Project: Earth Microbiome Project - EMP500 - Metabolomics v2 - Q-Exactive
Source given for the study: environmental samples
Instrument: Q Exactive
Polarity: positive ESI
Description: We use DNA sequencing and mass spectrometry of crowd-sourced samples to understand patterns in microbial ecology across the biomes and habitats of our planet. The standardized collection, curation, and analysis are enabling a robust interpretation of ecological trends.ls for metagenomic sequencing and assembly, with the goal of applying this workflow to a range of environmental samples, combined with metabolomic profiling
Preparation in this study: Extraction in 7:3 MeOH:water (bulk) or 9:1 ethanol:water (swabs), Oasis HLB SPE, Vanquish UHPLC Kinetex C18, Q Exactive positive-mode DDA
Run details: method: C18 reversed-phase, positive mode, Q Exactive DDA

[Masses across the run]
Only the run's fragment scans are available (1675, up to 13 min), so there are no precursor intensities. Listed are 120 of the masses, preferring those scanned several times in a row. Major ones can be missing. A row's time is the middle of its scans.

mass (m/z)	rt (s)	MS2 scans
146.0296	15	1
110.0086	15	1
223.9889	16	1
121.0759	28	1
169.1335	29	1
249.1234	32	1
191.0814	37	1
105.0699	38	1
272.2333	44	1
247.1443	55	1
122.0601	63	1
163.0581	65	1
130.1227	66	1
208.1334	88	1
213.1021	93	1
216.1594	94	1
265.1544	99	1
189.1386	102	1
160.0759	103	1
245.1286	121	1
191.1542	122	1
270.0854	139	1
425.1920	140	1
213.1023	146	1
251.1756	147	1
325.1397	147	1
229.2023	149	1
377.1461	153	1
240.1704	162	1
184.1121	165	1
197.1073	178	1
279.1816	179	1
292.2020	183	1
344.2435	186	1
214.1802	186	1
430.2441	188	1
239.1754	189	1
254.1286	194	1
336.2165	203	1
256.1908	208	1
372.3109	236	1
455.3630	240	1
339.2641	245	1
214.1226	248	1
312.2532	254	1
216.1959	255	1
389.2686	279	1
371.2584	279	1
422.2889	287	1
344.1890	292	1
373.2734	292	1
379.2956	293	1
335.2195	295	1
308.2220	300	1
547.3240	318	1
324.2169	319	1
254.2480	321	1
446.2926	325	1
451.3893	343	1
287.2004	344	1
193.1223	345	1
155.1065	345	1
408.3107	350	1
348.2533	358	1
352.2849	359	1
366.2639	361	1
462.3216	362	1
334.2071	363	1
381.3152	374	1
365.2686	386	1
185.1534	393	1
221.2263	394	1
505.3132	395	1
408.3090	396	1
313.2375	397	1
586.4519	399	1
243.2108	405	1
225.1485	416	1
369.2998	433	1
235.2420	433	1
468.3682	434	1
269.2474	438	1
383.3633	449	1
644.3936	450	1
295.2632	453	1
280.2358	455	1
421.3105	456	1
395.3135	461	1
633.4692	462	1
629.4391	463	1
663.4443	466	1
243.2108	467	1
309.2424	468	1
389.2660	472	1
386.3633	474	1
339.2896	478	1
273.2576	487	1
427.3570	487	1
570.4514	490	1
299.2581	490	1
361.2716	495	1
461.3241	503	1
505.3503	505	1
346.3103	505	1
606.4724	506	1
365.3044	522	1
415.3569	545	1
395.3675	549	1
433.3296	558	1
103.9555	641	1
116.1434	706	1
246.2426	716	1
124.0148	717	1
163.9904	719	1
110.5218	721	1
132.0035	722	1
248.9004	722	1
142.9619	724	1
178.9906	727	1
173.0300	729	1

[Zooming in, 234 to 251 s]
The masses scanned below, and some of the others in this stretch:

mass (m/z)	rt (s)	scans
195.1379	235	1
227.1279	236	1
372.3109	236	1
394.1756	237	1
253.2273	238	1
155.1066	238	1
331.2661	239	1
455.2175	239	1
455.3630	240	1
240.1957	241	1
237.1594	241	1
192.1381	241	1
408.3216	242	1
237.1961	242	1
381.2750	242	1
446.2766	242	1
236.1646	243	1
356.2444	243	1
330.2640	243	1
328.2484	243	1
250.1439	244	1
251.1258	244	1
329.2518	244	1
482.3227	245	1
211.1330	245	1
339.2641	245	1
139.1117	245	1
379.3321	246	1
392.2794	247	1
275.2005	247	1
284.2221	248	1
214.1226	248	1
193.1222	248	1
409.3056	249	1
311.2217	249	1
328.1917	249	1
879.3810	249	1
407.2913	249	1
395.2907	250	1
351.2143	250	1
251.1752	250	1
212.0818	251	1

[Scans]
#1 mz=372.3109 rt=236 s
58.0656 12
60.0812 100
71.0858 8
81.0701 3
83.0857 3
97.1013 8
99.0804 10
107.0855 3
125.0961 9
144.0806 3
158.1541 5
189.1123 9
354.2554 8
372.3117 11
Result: The ion is C21H42NO4+.
Fragment ions:
  58.0656 C3H8N+
  60.0812 C3H10N+
  71.0858 C5H11+
  97.1013 C7H13+
  99.0804 C6H11O+
  125.0961 C8H13O+
  158.1541 C9H20NO+
  189.1123 C9H17O4+ (loss of C12H25N)
  372.3117 C21H42NO4+ precursor

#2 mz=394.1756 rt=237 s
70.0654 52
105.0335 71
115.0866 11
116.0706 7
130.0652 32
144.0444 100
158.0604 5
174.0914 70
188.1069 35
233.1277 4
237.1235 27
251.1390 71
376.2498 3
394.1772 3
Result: C22H24N3O4+; most likely C22H23N3O4 as [M+H]+. No structure assigned.
Fragment ions:
  70.0654 C4H8N+
  105.0335 C7H5O+
  115.0866 C5H11N2O+
  116.0706 C5H10NO2+
  130.0652 C9H8N+
  144.0444 C9H6NO+
  158.0604 C10H8NO+
  174.0914 C11H12NO+
  188.1069 C12H14NO+
  237.1235 C12H17N2O3+ (loss of C10H7NO)
  251.1390 C13H19N2O3+ (loss of C9H5NO)
  394.1772 C22H24N3O4+ precursor
Structure candidates for C22H23N3O4 [M+H]+, most likely first:
  O=C(Cc1c[nH]c2ccccc12)NC(CCCNC(=O)c1ccccc1)C(=O)O (in silico): 12%
  O=C(Cc1c[nH]c2ccccc12)NCCCC(NC(=O)c1ccccc1)C(=O)O (in silico): 7%
  not listed: 81%

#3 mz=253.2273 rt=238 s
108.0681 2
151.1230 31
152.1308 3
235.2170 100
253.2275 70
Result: C15H29N2O+; most likely C15H28N2O as [M+H]+. No structure assigned.
Fragment ions:
  151.1230 C9H15N2+ (loss of C6H14O)
  235.2170 C15H27N2+ (loss of H2O)
  253.2275 C15H29N2O+ precursor

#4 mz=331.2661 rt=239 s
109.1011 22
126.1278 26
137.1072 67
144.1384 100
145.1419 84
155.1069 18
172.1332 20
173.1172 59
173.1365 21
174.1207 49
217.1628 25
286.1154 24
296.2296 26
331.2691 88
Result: Best ion formula, uncertain: C18H36NO4+. The selected precursor is its M+1 isotope peak.

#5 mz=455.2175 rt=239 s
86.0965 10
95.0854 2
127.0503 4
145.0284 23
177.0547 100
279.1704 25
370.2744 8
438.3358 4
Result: C25H31N2O6+; most likely C25H30N2O6 as [M+H]+. No structure assigned. Class: Cinnamic acids and derivatives.
Fragment ions:
  86.0965 C5H12N+
  127.0503 C5H7N2O2+
  145.0284 C9H5O2+
  177.0547 C10H9O3+
  279.1704 C15H23N2O3+ (loss of C10H8O3)
Structure candidates for C25H30N2O6 [M+H]+, most likely first:
  COc1cc(C=CC(=O)NCCCCCNC(=O)C=Cc2ccc(O)c(OC)c2)ccc1O (in silico): 21%
  not listed: 79%

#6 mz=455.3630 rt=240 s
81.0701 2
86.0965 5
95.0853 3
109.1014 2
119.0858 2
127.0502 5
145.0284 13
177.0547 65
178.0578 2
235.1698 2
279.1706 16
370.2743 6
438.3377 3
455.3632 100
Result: Low-mass fragments fit 127.0502 C5H7N2O2+, 86.0965 C5H12N+. No formula scored well. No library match.

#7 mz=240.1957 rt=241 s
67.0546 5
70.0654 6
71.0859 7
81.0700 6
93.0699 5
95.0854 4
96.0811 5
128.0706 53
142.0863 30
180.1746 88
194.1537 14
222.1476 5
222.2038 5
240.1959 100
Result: C14H26NO2+; most likely C14H25NO2 as [M+H]+. No structure assigned.
Fragment ions:
  67.0546 C5H7+ (loss of C9H19NO2)
  70.0654 C4H8N+ (loss of C10H18O2)
  71.0859 C5H11+ (loss of C9H15NO2)
  81.0700 C6H9+ (loss of C8H17NO2)
  93.0699 C7H9+ (loss of C7H17NO2)
  95.0854 C7H11+ (loss of C7H15NO2)
  96.0811 C6H10N+ (loss of C8H16O2)
  128.0706 C6H10NO2+ (loss of C8H16)
  142.0863 C7H12NO2+ (loss of C7H14)
  180.1746 C12H22N+ (loss of C2H4O2)
  194.1537 C12H20NO+ (loss of C2H6O)
  240.1959 C14H26NO2+ precursor

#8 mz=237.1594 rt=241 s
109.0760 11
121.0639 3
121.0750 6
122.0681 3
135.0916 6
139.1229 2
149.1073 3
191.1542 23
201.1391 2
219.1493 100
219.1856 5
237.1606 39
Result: C13H21N2O2+; most likely C13H20N2O2 as [M+H]+. No structure assigned.
Fragment ions:
  109.0760 C6H9N2+ (loss of C7H12O2)
  135.0916 C8H11N2+ (loss of C5H10O2)
  191.1542 C12H19N2+ (loss of CH2O2)
  219.1493 C13H19N2O+ (loss of H2O)
  237.1606 C13H21N2O2+ precursor

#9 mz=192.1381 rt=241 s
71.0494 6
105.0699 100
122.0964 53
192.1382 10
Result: C12H18NO+; most likely C12H17NO as [M+H]+. No structure assigned.
Fragment ions:
  71.0494 C4H7O+ (loss of C8H11N)
  105.0699 C8H9+ (loss of C4H9NO)
  122.0964 C8H12N+ (loss of C4H6O)
  192.1382 C12H18NO+ precursor

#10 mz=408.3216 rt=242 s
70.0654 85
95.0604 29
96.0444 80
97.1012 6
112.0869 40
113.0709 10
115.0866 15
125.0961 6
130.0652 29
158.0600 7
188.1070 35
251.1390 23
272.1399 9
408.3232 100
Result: Best ion formula, uncertain: C23H42N3O3+.
Fragment ions:
  70.0654 C4H8N+
  95.0604 C5H7N2+
  96.0444 C5H6NO+
  97.1012 C7H13+
  112.0869 C5H10N3+
  113.0709 C5H9N2O+
  115.0866 C5H11N2O+
  125.0961 C8H13O+
  130.0652 C9H8N+
  158.0600 C10H8NO+
  188.1070 C12H14NO+
  251.1390 C13H19N2O3+ (loss of C10H23N)
  408.3232 C23H42N3O3+ precursor

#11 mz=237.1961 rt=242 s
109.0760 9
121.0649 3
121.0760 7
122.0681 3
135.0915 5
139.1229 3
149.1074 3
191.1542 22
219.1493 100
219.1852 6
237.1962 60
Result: Losses from the precursor: C2H6O to 191.1542. Low-mass fragments fit 135.0915 C8H11N2+, 121.0760 C7H9N2+, 109.0760 C6H9N2+. No formula scored well. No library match.

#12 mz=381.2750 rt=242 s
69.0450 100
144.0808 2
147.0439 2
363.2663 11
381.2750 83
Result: C21H37N2O4+; most likely C21H36N2O4 as [M+H]+. No structure assigned.
Fragment ions:
  69.0450 C3H5N2+
  381.2750 C21H37N2O4+ precursor

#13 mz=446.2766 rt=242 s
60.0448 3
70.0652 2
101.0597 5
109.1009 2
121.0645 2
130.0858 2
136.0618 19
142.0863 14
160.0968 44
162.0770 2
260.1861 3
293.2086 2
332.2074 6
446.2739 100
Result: Low-mass fragments fit 160.0968 C7H14NO3+, 142.0863 C7H12NO2+, 136.0618 C5H6N5+, 101.0597 C5H9O2+, 60.0448 C2H6NO+. Commonly read as 136.0618 (protonated adenine), though other structures fit. Tentative formulas, best first: C23H36N5O4+ 0.15. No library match.

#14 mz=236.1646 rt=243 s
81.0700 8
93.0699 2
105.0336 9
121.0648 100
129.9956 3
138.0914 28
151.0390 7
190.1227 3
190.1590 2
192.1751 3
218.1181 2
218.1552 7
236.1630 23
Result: C14H22NO2+; most likely C14H21NO2 as [M+H]+. No structure assigned. Class: Phenols.
Fragment ions:
  81.0700 C6H9+ (loss of C8H13NO2)
  105.0336 C7H5O+ (loss of C7H17NO)
  121.0648 C8H9O+ (loss of C6H13NO)
  138.0914 C8H12NO+ (loss of C6H10O)
  236.1630 C14H22NO2+ precursor

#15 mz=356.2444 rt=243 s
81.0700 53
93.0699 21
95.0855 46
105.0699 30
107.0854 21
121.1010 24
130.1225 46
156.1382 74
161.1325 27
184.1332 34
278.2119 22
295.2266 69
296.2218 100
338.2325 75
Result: The ion is C19H34NO5+.
Fragment ions:
  81.0700 C6H9+
  93.0699 C7H9+
  95.0855 C7H11+
  105.0699 C8H9+
  107.0854 C8H11+
  130.1225 C7H16NO+
  156.1382 C9H18NO+
  161.1325 C12H17+ (loss of C7H17NO5)
  184.1332 C10H18NO2+ (loss of C9H16O3)
  278.2119 C17H28NO2+ (loss of C2H6O3)
  295.2266 C18H31O3+ (loss of CH3NO2)
  296.2218 C17H30NO3+ (loss of C2H4O2)
  338.2325 C19H32NO4+ (loss of H2O)

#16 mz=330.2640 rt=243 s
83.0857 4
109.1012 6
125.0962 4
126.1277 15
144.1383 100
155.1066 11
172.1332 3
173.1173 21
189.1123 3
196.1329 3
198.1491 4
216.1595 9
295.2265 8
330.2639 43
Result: The ion is C18H36NO4+.
Fragment ions:
  109.1012 C8H13+
  125.0962 C8H13O+
  126.1277 C8H16N+
  144.1383 C8H18NO+ (loss of C10H18O3)
  155.1066 C9H15O2+ (loss of C9H21NO2)
  173.1173 C9H17O3+ (loss of C9H19NO)
  198.1491 C11H20NO2+ (loss of C7H16O2)
  216.1595 C11H22NO3+ (loss of C7H14O)
  295.2265 C18H31O3+ (loss of H2O + NH3)
  330.2639 C18H36NO4+ precursor

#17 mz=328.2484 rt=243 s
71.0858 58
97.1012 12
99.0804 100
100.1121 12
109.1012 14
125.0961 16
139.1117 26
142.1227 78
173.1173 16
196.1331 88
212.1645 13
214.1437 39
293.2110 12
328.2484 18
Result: The ion is C18H34NO4+.
Fragment ions:
  71.0858 C5H11+
  97.1012 C7H13+
  99.0804 C6H11O+
  100.1121 C6H14N+
  109.1012 C8H13+
  125.0961 C8H13O+
  139.1117 C9H15O+ (loss of C9H19NO3)
  142.1227 C8H16NO+ (loss of C10H18O3)
  173.1173 C9H17O3+ (loss of C9H17NO)
  196.1331 C11H18NO2+ (loss of C7H16O2)
  212.1645 C12H22NO2+ (loss of C6H12O2)
  214.1437 C11H20NO3+ (loss of C7H14O)
  293.2110 C18H29O3+ (loss of H2O + NH3)
  328.2484 C18H34NO4+ precursor

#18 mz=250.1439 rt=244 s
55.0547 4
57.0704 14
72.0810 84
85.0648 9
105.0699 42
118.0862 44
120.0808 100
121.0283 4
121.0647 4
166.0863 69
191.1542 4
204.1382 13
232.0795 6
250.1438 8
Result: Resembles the [M+H]+ spectrum of Phe-C6:0 (CCCCCC(=O)NC(Cc1ccccc1)C(=O)O, m/z 264.1594); the precursor differs by -CH2. (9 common, 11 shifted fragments) That gives C14H19NO3 ([M+H]+). Likely change: one CH2 fewer (demethylated form or lower homolog). Treat the relationship as a lead only.
Fragment ions:
  55.0547 C4H7+ (loss of C10H13NO3)
  57.0704 C4H9+ (loss of C10H11NO3)
  72.0810 C4H10N+ (loss of C10H10O3)
  85.0648 C5H9O+ (loss of C9H11NO2)
  105.0699 C8H9+ (loss of C6H11NO3)
  118.0862 C5H12NO2+ (loss of C9H8O)
  120.0808 C8H10N+ (loss of C6H10O3)
  121.0647 C8H9O+ (loss of C6H11NO2)
  166.0863 C9H12NO2+ (loss of C5H8O)
  204.1382 C13H18NO+ (loss of CH2O2)
  250.1438 C14H20NO3+ precursor

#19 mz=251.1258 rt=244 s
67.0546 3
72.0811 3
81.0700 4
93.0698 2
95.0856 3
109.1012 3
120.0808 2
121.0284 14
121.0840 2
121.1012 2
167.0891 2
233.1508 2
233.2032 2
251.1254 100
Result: Low-mass fragments fit 120.0808 C8H10N+, 109.1012 C8H13+, 95.0856 C7H11+, 93.0698 C7H9+, 81.0700 C6H9+, 72.0811 C4H10N+, 67.0546 C5H7+. No formula scored well. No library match.

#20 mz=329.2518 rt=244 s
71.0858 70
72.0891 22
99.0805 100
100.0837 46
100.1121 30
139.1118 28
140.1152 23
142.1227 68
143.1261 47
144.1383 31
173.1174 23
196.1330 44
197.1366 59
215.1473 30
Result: The ion is C18H34NO4+. The selected precursor is its M+1 isotope peak.

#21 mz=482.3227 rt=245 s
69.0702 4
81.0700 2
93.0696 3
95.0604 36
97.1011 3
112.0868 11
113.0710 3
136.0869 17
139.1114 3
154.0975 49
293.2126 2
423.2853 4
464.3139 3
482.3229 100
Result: Formula C25H43N3O6 ([M+H]+), rings plus double bonds: 6. No structure assigned.
Fragment ions:
  69.0702 C5H9+
  81.0700 C6H9+
  93.0696 C7H9+
  95.0604 C5H7N2+
  97.1011 C7H13+
  112.0868 C5H10N3+
  113.0710 C5H9N2O+
  136.0869 C7H10N3+
  139.1114 C9H15O+
  154.0975 C7H12N3O+
  423.2853 C23H39N2O5+ (loss of C2H5NO)
  482.3229 C25H44N3O6+ precursor

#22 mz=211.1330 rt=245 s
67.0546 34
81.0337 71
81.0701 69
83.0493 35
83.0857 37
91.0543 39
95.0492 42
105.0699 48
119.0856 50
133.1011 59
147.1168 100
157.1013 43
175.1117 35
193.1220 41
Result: Losses from the precursor: H2O to 193.1220, 2 H2O to 175.1117, 3 H2O to 157.1013, CH2O2 + H2O to 147.1168. Low-mass fragments fit 147.1168 C11H15+, 133.1011 C10H13+, 119.0856 C9H11+, 105.0699 C8H9+, 95.0492 C6H7O+, 91.0543 C7H7+, 83.0857 C6H11+, 83.0493 C5H7O+, 81.0701 C6H9+, 81.0337 C5H5O+, 67.0546 C5H7+. Commonly read as 91.0543 (benzyl or tropylium), though other structures fit. No formula scored well. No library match.

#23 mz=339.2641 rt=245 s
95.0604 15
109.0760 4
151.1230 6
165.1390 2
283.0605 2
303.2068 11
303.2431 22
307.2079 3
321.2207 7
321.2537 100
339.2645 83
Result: The ion is C19H35N2O3+.
Fragment ions:
  95.0604 C5H7N2+
  109.0760 C6H9N2+
  151.1230 C9H15N2+ (loss of C10H20O3)
  303.2431 C19H31N2O+ (loss of 2 H2O)
  321.2537 C19H33N2O2+ (loss of H2O)
  339.2645 C19H35N2O3+ precursor

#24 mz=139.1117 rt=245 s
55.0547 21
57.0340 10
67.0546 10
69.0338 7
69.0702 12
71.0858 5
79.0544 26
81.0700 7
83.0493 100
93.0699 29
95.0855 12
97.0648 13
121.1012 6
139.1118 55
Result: The ion is C9H15O+.
Fragment ions:
  55.0547 C4H7+ (loss of C5H8O)
  57.0340 C3H5O+ (loss of C6H10)
  67.0546 C5H7+ (loss of C4H8O)
  69.0338 C4H5O+ (loss of C5H10)
  69.0702 C5H9+ (loss of C4H6O)
  71.0858 C5H11+ (loss of C4H4O)
  79.0544 C6H7+ (loss of C3H8O)
  81.0700 C6H9+ (loss of C3H6O)
  83.0493 C5H7O+ (loss of C4H8)
  93.0699 C7H9+ (loss of C2H6O)
  95.0855 C7H11+ (loss of C2H4O)
  97.0648 C6H9O+ (loss of C3H6)
  139.1118 C9H15O+ precursor

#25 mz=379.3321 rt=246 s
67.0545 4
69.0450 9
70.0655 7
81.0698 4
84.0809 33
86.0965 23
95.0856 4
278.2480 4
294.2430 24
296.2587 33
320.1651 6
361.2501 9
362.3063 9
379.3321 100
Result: The ion is C23H43N2O2+.
Fragment ions:
  67.0545 C5H7+
  69.0450 C3H5N2+
  70.0655 C4H8N+
  81.0698 C6H9+
  84.0809 C5H10N+
  86.0965 C5H12N+
  95.0856 C7H11+
  278.2480 C18H32NO+ (loss of C5H11NO)
  294.2430 C18H32NO2+ (loss of C5H11N)
  296.2587 C18H34NO2+ (loss of C5H9N)
  362.3063 C23H40NO2+ (loss of NH3)
  379.3321 C23H43N2O2+ precursor

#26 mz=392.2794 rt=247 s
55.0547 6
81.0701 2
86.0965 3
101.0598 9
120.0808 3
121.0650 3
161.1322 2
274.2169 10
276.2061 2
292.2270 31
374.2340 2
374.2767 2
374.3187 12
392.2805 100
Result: C23H38NO4+; most likely C23H37NO4 as [M+H]+. No structure assigned.
Fragment ions:
  55.0547 C4H7+
  81.0701 C6H9+
  86.0965 C5H12N+
  101.0598 C5H9O2+
  120.0808 C8H10N+
  121.0650 C8H9O+
  161.1322 C12H17+
  274.2169 C18H28NO+ (loss of C5H10O3)
  292.2270 C18H30NO2+ (loss of C5H8O2)
  392.2805 C23H38NO4+ precursor

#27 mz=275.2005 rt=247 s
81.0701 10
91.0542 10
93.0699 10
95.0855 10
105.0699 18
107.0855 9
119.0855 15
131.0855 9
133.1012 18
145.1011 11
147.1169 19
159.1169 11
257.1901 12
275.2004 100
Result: The ion is C18H27O2+. Class: Fatty Acyls.
Fragment ions:
  81.0701 C6H9+ (loss of C12H18O2)
  91.0542 C7H7+ (loss of C11H20O2)
  93.0699 C7H9+ (loss of C11H18O2)
  95.0855 C7H11+ (loss of C11H16O2)
  105.0699 C8H9+ (loss of C10H18O2)
  107.0855 C8H11+ (loss of C10H16O2)
  119.0855 C9H11+ (loss of C9H16O2)
  131.0855 C10H11+ (loss of C8H16O2)
  133.1012 C10H13+ (loss of C8H14O2)
  145.1011 C11H13+ (loss of C7H14O2)
  147.1169 C11H15+ (loss of C7H12O2)
  159.1169 C12H15+ (loss of C6H12O2)
  257.1901 C18H25O+ (loss of H2O)
  275.2004 C18H27O2+ precursor

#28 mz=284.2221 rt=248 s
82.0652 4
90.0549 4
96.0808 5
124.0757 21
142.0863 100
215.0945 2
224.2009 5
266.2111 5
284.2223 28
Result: The ion is C16H30NO3+.
Fragment ions:
  90.0549 C3H8NO2+ (loss of C13H22O)
  96.0808 C6H10N+ (loss of C10H20O3)
  124.0757 C7H10NO+ (loss of C9H20O2)
  142.0863 C7H12NO2+ (loss of C9H18O)
  224.2009 C14H26NO+ (loss of C2H4O2)
  266.2111 C16H28NO2+ (loss of H2O)
  284.2223 C16H30NO3+ precursor

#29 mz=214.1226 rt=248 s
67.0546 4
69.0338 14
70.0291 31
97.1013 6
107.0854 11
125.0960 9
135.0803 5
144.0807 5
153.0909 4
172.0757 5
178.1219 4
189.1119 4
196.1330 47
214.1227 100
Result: C14H16NO+; most likely C14H15NO as [M+H]+. No structure assigned.
Fragment ions:
  67.0546 C5H7+ (loss of C9H9NO)
  69.0338 C4H5O+ (loss of C10H11N)
  70.0291 C3H4NO+ (loss of C11H12)
  107.0854 C8H11+ (loss of C6H5NO)
  125.0960 C8H13O+ (loss of C6H3N)
  135.0803 C9H11O+ (loss of C5H5N)
  144.0807 C10H10N+ (loss of C4H6O)
  172.0757 C11H10NO+ (loss of C3H6)
  214.1227 C14H16NO+ precursor

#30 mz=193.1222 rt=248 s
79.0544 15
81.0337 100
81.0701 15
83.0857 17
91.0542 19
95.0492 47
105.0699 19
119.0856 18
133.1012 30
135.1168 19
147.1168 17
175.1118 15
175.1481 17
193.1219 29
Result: The ion is C12H17O2+.
Fragment ions:
  79.0544 C6H7+ (loss of C6H10O2)
  81.0337 C5H5O+ (loss of C7H12O)
  81.0701 C6H9+ (loss of C6H8O2)
  83.0857 C6H11+ (loss of C6H6O2)
  91.0542 C7H7+ (loss of C5H10O2)
  95.0492 C6H7O+ (loss of C6H10O)
  105.0699 C8H9+ (loss of C4H8O2)
  119.0856 C9H11+ (loss of C3H6O2)
  133.1012 C10H13+ (loss of C2H4O2)
  135.1168 C10H15+ (loss of C2H2O2)
  147.1168 C11H15+ (loss of CH2O2)
  175.1118 C12H15O+ (loss of H2O)
  193.1219 C12H17O2+ precursor

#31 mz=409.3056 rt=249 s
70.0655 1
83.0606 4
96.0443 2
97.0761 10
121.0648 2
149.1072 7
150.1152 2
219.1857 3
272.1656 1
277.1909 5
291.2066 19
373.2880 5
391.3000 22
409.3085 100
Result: Best ion formula, uncertain: C23H41N2O4+.
Fragment ions:
  70.0655 C4H8N+
  83.0606 C4H7N2+
  96.0443 C5H6NO+
  97.0761 C5H9N2+
  121.0648 C8H9O+
  149.1072 C9H13N2+
  219.1857 C14H23N2+ (loss of C9H18O4)
  277.1909 C16H25N2O2+ (loss of C7H16O2)
  291.2066 C17H27N2O2+ (loss of C6H14O2)
  409.3085 C23H41N2O4+ precursor
Structure candidates for C23H40N2O4 [M+H]+, most likely first:
  1-(4-nitrophenyl)-2-(tetradecylamino)propane-1,3-diol, CCCCCCCCCCCCCCNC(CO)C(O)c1ccc([N+](=O)[O-])cc1: 32%
  not listed: 68%

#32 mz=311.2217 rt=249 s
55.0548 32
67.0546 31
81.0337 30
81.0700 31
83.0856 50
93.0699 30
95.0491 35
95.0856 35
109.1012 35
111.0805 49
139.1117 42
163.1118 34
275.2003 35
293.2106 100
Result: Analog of FA 18:3;O; mass difference +15.9949, +O. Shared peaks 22, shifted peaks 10. Likely C18H30O4, observed as [M+H]+. The formula is firmer than the structure.
Fragment ions:
  55.0548 C4H7+
  67.0546 C5H7+
  81.0337 C5H5O+
  81.0700 C6H9+
  83.0856 C6H11+
  93.0699 C7H9+
  95.0491 C6H7O+
  95.0856 C7H11+
  109.1012 C8H13+
  111.0805 C7H11O+
  139.1117 C9H15O+ (loss of C9H16O3)
  163.1118 C11H15O+ (loss of C7H16O3)
  275.2003 C18H27O2+ (loss of 2 H2O)
  293.2106 C18H29O3+ (loss of H2O)

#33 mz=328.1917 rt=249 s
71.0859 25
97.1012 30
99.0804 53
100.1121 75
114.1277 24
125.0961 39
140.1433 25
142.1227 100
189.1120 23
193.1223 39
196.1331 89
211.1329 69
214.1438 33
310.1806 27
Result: Losses from the precursor: H2O to 310.1806. Tentative formulas, best first: C20H26NO3+ 0.66. Top candidate: [M+H]+ of C20H25NO3. If C20H26NO3+: assigned product ions: 310.1806 C20H24NO2+, 214.1438 C11H20NO3+, 211.1329 C12H19O3+, 196.1331 C11H18NO2+, 193.1223 C12H17O2+, 142.1227 C8H16NO+, 140.1433 C9H18N+, 125.0961 C8H13O+, 114.1277 C7H16N+, 100.1121 C6H14N+, 99.0804 C6H11O+, 97.1012 C7H13+, 71.0859 C5H11+. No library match.

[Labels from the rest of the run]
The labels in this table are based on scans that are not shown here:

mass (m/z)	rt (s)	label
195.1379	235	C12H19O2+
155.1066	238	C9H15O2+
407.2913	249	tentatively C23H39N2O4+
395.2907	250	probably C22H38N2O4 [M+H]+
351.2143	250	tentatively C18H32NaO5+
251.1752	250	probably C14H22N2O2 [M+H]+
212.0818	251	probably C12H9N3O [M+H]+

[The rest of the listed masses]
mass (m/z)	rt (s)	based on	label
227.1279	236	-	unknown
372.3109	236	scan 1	C21H42NO4+
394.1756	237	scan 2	probably C22H23N3O4 [M+H]+
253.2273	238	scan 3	probably C15H28N2O [M+H]+
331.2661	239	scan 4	perhaps an isotope peak of C18H36NO4+
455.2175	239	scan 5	probably C25H30N2O6 [M+H]+
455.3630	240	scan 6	unknown
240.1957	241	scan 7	probably C14H25NO2 [M+H]+
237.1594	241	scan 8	probably C13H20N2O2 [M+H]+
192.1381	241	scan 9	probably C12H17NO [M+H]+
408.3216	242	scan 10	tentatively C23H42N3O3+
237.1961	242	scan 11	unknown
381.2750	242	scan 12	probably C21H36N2O4 [M+H]+
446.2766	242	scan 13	unknown
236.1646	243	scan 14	probably C14H21NO2 [M+H]+
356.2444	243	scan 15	C19H34NO5+
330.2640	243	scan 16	C18H36NO4+
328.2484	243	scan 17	C18H34NO4+
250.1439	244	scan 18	probably C14H19NO3 [M+H]+
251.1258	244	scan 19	unknown
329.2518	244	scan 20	perhaps an isotope peak of C18H34NO4+
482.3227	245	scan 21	probably C25H43N3O6 [M+H]+
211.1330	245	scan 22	unknown
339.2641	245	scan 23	C19H35N2O3+
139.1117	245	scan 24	C9H15O+
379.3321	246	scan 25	C23H43N2O2+
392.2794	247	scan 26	probably C23H37NO4 [M+H]+
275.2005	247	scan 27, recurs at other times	C18H27O2+ (perhaps background, or a peak's tail)
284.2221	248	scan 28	C16H30NO3+
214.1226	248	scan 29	probably C14H15NO [M+H]+
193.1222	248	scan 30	C12H17O2+
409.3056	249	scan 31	tentatively C23H41N2O4+
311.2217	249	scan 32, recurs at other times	probably C18H30O4 [M+H]+ (perhaps background, or a peak's tail)
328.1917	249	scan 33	unknown
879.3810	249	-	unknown